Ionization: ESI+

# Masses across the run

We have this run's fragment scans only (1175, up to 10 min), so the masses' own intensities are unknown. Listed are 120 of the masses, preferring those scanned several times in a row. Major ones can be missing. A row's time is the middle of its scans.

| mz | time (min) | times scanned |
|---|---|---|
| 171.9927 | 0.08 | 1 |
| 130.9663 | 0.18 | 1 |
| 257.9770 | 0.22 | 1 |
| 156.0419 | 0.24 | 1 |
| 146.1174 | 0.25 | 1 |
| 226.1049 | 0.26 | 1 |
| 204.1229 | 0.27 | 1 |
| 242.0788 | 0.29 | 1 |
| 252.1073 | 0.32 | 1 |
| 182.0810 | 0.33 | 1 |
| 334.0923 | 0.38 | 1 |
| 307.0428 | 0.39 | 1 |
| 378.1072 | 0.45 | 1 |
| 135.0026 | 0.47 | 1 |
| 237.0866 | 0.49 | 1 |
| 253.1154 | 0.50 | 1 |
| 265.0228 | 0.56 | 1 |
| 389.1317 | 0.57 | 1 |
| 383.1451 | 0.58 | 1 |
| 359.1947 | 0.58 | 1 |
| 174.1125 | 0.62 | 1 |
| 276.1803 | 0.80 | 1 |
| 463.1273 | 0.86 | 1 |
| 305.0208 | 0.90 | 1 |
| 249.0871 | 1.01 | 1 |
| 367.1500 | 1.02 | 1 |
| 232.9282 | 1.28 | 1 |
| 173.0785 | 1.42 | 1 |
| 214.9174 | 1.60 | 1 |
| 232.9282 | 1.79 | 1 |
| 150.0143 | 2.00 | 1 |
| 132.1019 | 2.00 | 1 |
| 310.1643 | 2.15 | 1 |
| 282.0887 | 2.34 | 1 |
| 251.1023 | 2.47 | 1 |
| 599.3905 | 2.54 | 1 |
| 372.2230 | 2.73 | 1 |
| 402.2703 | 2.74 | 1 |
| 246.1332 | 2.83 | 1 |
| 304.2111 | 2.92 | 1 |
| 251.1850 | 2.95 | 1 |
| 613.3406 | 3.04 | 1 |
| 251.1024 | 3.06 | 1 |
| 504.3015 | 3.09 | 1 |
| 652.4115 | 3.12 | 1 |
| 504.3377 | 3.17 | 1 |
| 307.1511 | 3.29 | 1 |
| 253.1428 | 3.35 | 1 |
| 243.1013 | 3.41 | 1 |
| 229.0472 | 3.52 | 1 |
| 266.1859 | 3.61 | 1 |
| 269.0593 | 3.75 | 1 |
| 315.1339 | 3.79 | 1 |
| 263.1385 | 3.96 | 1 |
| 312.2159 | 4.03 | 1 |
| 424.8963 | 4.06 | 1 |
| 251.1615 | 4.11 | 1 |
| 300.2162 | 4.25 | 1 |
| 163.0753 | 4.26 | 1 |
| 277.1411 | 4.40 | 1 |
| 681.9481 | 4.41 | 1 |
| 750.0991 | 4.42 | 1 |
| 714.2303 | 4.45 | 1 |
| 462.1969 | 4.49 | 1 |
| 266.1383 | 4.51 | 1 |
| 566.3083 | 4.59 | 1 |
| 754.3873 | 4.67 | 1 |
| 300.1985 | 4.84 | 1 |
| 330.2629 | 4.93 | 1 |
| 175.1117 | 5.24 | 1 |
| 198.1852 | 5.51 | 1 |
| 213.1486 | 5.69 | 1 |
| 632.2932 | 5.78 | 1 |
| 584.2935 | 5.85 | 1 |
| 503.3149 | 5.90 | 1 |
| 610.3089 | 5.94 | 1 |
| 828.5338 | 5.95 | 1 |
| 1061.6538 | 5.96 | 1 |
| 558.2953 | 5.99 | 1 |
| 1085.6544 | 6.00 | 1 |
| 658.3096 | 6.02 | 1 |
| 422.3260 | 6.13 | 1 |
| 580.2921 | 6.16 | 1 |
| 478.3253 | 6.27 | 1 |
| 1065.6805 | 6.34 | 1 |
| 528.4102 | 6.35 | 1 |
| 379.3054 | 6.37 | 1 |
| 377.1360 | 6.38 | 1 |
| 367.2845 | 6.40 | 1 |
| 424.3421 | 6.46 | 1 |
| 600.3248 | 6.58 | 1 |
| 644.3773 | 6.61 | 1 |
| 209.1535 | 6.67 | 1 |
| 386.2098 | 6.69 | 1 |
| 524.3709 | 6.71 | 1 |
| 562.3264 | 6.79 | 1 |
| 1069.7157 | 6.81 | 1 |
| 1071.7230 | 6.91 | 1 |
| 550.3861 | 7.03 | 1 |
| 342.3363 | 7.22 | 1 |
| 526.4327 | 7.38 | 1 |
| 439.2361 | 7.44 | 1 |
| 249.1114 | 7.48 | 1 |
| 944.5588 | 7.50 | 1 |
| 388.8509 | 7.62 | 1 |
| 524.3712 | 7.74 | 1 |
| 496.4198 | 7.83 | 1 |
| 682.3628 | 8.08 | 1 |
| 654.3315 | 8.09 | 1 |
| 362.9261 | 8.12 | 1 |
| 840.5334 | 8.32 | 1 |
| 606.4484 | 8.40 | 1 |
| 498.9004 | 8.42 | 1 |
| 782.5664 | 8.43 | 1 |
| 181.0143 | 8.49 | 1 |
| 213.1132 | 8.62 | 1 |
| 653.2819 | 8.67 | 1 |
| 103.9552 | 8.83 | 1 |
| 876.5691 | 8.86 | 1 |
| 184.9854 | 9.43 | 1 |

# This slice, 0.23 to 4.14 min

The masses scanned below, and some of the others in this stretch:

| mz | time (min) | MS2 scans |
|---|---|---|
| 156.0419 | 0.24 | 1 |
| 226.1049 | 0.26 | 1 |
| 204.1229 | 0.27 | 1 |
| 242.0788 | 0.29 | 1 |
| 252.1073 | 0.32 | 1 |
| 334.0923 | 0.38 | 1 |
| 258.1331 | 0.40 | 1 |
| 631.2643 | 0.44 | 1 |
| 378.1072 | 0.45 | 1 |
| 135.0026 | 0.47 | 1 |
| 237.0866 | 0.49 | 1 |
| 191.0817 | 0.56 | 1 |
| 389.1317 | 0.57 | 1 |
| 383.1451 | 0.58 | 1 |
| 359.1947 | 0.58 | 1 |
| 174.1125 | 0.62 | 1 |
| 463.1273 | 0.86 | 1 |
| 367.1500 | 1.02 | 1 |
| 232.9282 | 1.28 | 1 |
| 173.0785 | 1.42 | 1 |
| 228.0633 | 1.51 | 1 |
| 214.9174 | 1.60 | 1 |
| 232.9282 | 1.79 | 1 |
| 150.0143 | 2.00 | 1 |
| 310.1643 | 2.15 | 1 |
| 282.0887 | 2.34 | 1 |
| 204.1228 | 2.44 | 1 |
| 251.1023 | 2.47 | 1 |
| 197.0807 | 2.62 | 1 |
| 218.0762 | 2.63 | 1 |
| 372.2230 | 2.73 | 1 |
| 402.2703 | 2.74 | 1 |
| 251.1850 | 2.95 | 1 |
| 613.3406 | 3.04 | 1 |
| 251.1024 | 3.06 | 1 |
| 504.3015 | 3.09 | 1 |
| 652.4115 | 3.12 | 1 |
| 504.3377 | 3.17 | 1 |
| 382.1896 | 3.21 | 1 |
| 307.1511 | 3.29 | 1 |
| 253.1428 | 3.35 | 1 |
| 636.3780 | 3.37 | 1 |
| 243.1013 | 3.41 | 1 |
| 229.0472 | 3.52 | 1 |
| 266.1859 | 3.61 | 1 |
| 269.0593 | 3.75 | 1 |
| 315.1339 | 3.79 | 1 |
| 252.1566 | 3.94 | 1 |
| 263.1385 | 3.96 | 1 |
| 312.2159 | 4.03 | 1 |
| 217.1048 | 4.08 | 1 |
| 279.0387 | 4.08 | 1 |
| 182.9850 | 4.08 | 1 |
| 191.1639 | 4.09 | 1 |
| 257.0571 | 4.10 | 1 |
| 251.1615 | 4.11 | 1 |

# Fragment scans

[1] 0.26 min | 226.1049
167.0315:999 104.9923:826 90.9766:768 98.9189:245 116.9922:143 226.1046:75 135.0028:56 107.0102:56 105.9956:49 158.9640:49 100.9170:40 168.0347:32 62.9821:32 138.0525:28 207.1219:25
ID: Likely Acetylcarnitine, CC(=O)OC(CC(=O)O)C[N+](C)(C)C (C9H17NO4, [M+Na]+). Much of the strong signal is not assigned to this ion.

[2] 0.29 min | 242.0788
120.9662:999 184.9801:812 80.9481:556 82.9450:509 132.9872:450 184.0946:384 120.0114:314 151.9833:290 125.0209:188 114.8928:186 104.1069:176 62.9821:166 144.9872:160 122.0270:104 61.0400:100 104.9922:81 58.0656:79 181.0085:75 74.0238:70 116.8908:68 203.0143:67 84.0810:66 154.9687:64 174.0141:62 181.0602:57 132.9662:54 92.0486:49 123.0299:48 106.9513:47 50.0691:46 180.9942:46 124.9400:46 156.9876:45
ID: Elutes with scan 1, and together they fit one molecule, C9H17NO4, as [M+Na]+ there and [M+K]+ here. So this ion is probably C9H17KNO4+.

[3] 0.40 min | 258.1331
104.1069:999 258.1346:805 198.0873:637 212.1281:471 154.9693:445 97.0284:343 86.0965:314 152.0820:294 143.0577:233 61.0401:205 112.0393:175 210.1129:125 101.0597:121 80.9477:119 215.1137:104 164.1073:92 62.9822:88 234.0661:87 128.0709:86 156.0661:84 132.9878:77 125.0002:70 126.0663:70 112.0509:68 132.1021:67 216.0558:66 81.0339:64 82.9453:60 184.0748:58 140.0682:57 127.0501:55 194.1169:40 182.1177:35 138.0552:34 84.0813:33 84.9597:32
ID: Losses from the precursor: CH2O2 to 212.1281. Fragments with one fitting formula: 164.1073 C10H14NO+, 156.0661 C7H10NO3+, 152.0820 C7H10N3O+, 132.1021 C6H14NO2+, 128.0709 C6H10NO2+, 126.0663 C5H8N3O+, 112.0509 C4H6N3O+, 112.0393 C5H6NO2+, 104.1069 C5H14NO+, 101.0597 C5H9O2+, 97.0284 C5H5O2+, 86.0965 C5H12N+, 81.0339 C5H5O+. Commonly read as 104.1069 (choline), though other structures fit.

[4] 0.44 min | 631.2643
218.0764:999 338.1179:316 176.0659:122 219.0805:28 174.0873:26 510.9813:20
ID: Ranked ion formulas (unconfirmed): C27H43N4O11S+ 0.10.

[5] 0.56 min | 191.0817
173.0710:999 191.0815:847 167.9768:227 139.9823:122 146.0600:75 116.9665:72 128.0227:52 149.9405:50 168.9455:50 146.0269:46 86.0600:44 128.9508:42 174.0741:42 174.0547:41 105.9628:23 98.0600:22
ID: Tentative composition C10H11N2O2+.
Peak formulas, by exact mass:
- 86.0600 C4H8NO+
- 146.0600 C9H8NO+ loss of CH3NO
- 173.0710 C10H9N2O+ loss of H2O
- 174.0547 C10H8NO2+ loss of NH3
- 191.0815 C10H11N2O2+ precursor

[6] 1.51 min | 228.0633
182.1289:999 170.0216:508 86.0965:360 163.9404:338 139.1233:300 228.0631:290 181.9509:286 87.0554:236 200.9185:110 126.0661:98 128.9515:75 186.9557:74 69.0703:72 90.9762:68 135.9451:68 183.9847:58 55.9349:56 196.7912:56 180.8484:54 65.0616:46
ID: Likely inorganic or metal-containing ion. This scan alone may not settle the call.

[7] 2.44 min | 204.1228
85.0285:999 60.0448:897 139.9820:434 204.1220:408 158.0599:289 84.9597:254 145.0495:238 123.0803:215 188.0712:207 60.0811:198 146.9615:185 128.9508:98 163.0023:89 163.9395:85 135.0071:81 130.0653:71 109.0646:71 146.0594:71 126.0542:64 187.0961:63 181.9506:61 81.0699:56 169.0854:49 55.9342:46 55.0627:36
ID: Tentative composition C9H18NO4+.
Peak formulas, by exact mass:
- 60.0448 C2H6NO+
- 60.0811 C3H10N+
- 81.0699 C6H9+
- 85.0285 C4H5O2+
- 109.0646 C7H9O+
- 123.0803 C8H11O+
- 126.0542 C6H8NO2+
- 145.0495 C6H9O4+ loss of C3H9N
- 169.0854 C9H13O3+ loss of H2O + NH3
- 187.0961 C9H15O4+ loss of NH3
- 204.1220 C9H18NO4+ precursor

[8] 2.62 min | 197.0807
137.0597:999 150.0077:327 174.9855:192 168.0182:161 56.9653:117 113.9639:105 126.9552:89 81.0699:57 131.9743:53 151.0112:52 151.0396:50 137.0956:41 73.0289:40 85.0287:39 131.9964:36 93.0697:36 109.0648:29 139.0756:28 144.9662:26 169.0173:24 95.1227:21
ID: Ion C10H13O4+, likely [M+H]+ of C10H12O4; structure open.
Peak formulas, by exact mass:
- 81.0699 C6H9+
- 137.0597 C8H9O2+ loss of C2H4O2
- 151.0396 C8H7O3+ loss of C2H6O

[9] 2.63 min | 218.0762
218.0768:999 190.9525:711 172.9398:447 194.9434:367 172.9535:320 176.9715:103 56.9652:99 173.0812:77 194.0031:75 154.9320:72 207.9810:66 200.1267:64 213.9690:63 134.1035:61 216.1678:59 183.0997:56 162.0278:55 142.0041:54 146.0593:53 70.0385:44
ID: Likely inorganic or metal-containing ion.

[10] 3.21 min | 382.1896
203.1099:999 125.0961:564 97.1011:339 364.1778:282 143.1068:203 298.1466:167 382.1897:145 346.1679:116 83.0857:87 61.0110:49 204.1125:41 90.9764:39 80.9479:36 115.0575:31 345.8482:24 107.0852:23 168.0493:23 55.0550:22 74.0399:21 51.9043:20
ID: Tentative composition C16H32NO7S+.
Peak formulas, by exact mass:
- 61.0110 C2H5S+
- 83.0857 C6H11+
- 97.1011 C7H13+
- 125.0961 C8H13O+
- 143.1068 C8H15O2+
- 203.1099 C10H19O2S+
- 298.1466 C15H24NO3S+
- 346.1679 C16H28NO5S+ loss of 2 H2O
- 364.1778 C16H30NO6S+ loss of H2O
- 382.1897 C16H32NO7S+ precursor

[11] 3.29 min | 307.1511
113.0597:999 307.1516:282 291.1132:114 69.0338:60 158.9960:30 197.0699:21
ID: Tentative composition C15H24NaO5+.
Peak formulas, by exact mass:
- 69.0338 C4H5O+
- 113.0597 C6H9O2+
- 307.1516 C15H24NaO5+ precursor

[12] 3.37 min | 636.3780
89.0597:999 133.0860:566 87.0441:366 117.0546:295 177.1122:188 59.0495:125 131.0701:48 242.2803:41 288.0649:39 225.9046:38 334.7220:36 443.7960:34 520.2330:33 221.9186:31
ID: Likely COC(=O)COCCOCCOCCOCCOCCOCCOCCOCCOCCOCCOCCOCCO (C27H54O15, [M+NH4]+).
Peak formulas, by exact mass:
- 59.0495 C3H7O+
- 87.0441 C4H7O2+
- 89.0597 C4H9O2+ (*CCOCCO)
- 117.0546 C5H9O3+
- 131.0701 C6H11O3+
- 133.0860 C6H13O3+ (*CCOCCOCCO)
- 177.1122 C8H17O4+ (*CCOCCOCCOCCO)
Ranked candidates for C27H54O15 [M+NH4]+:
- COC(=O)COCCOCCOCCOCCOCCOCCOCCOCCOCCOCCOCCOCCO: 0.70
- O=C(O)CCOCCOCCOCCOCCOCCOCCOCCOCCOCCOCCOCCOCCO: 0.06
- none of these: 0.24

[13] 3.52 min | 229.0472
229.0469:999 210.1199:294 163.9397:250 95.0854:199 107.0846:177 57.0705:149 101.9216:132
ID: Tentative composition C11H10NaO4+. This ion alone may not settle the call.

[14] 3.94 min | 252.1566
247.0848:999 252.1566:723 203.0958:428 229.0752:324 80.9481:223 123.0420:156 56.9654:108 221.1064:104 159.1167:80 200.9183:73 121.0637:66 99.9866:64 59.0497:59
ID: Ion formula C12H23NNaO3+; adduct and structure open. This ion alone may not settle the call. Much of the strong signal is not assigned to this ion.

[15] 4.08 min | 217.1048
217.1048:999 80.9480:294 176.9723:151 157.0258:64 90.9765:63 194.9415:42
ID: Likely inorganic or metal-containing ion. This scan alone may not settle the call.

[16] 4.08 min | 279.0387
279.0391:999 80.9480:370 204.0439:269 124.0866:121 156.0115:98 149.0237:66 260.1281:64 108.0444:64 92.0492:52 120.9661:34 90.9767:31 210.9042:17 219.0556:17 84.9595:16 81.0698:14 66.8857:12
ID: Fragments with one fitting formula: 124.0866 C6H10N3+, 108.0444 C6H6NO+, 92.0492 C6H6N+.

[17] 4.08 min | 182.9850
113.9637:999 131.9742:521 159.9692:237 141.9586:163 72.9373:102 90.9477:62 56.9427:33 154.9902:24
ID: Likely inorganic or metal-containing ion.

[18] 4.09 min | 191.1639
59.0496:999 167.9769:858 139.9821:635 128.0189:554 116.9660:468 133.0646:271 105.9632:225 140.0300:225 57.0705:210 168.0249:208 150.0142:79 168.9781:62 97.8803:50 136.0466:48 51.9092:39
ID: Ion C10H23O3+, likely [M+H]+ of C10H22O3; structure open. Much of the strong signal is not assigned to this ion.

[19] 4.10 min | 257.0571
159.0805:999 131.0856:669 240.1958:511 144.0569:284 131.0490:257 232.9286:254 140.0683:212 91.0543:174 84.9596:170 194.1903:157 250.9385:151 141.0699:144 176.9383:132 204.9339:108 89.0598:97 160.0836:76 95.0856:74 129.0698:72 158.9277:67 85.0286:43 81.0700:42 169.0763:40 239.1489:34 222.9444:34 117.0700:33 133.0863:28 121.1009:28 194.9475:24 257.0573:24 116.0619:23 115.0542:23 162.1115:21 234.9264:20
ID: Losses from the precursor: H3PO4 to 159.0805. Fragments with one fitting formula: 131.0856 C10H11+, 129.0698 C10H9+, 95.0856 C7H11+, 91.0543 C7H7+, 89.0598 C4H9O2+. Commonly read as 91.0543 (benzyl or tropylium), though other structures fit.

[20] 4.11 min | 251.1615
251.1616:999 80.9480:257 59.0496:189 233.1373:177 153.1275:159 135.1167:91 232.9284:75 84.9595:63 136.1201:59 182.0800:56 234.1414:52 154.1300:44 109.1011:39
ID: Tentative composition C13H24NaO3+. This ion alone may not settle the call.

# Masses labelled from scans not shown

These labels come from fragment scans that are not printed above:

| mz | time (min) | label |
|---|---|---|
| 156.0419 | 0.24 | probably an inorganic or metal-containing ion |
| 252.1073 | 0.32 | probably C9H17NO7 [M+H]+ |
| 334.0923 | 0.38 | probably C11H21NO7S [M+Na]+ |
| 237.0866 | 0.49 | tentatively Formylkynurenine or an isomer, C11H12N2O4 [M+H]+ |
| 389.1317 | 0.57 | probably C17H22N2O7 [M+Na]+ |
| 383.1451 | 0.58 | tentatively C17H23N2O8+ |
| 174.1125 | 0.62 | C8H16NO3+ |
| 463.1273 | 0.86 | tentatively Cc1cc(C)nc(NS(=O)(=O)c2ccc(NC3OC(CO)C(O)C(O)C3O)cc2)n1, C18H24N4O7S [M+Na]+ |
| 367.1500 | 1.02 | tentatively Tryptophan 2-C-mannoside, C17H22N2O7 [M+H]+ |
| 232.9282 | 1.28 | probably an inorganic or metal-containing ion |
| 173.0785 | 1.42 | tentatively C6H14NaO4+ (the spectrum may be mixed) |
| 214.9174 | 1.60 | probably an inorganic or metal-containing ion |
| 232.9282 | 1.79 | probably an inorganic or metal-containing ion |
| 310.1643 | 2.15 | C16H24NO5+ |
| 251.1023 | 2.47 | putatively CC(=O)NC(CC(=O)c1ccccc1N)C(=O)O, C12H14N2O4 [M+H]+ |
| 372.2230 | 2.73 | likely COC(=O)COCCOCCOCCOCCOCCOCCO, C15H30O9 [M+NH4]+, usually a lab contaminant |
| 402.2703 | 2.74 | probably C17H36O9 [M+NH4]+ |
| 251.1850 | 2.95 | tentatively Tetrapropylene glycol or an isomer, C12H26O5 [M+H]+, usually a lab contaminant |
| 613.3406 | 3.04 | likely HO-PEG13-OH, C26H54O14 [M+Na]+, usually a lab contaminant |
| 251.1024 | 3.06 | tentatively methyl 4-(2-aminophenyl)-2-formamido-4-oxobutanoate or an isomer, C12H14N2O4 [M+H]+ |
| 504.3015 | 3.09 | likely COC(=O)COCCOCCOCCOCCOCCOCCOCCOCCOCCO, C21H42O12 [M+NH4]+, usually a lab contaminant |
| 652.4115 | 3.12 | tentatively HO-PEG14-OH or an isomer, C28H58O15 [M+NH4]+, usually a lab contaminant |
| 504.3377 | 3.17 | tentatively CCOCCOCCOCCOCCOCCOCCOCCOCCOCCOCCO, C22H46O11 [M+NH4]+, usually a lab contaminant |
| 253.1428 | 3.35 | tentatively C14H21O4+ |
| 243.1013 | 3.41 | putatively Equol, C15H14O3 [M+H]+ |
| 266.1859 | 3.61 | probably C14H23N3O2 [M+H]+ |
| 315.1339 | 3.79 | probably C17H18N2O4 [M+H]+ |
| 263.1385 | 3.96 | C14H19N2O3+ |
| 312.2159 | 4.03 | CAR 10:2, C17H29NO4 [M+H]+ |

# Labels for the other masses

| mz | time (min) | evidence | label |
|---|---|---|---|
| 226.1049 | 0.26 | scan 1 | likely Acetylcarnitine, C9H17NO4 [M+Na]+ (the spectrum may be mixed) |
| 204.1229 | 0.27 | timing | probably [M+H]+ of the molecule that gives 226.1049 (likely Acetylcarnitine) |
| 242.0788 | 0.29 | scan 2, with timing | probably [M+K]+ of the molecule that gives 226.1049 (likely Acetylcarnitine) |
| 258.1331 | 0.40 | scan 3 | unknown |
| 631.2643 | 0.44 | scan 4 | unknown |
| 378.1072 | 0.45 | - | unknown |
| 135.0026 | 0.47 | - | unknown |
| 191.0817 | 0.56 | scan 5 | tentatively C10H11N2O2+ |
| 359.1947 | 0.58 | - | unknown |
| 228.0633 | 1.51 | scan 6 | probably an inorganic or metal-containing ion |
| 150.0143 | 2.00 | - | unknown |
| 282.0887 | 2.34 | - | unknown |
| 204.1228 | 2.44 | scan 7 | tentatively C9H18NO4+ |
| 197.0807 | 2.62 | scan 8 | probably C10H12O4 [M+H]+ |
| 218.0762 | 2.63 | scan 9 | probably an inorganic or metal-containing ion |
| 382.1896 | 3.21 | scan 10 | tentatively C16H32NO7S+ |
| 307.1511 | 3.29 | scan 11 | tentatively C15H24NaO5+ |
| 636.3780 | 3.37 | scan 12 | likely COC(=O)COCCOCCOCCOCCOCCOCCOCCOCCOCCOCCOCCOCCO, C27H54O15 [M+NH4]+, usually a lab contaminant |
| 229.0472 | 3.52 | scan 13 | tentatively C11H10NaO4+ |
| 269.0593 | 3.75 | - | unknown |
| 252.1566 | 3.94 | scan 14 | probably C12H23NNaO3+ (the spectrum may be mixed) |
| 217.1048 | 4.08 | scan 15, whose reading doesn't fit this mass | unknown |
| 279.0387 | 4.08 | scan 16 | unknown |
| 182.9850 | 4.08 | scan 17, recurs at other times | probably an inorganic or metal-containing ion (perhaps background, or a peak's tail) |
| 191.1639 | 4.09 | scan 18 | probably C10H22O3 [M+H]+ (the spectrum may be mixed) |
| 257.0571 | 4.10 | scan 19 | unknown |
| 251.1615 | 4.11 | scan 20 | tentatively C13H24NaO3+ |

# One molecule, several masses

- At 0.26 min, 3 masses probably come from one molecule, likely Acetylcarnitine (C9H17NO4): 226.1049 [M+Na]+, 204.1229 [M+H]+ and 242.0788 [M+K]+.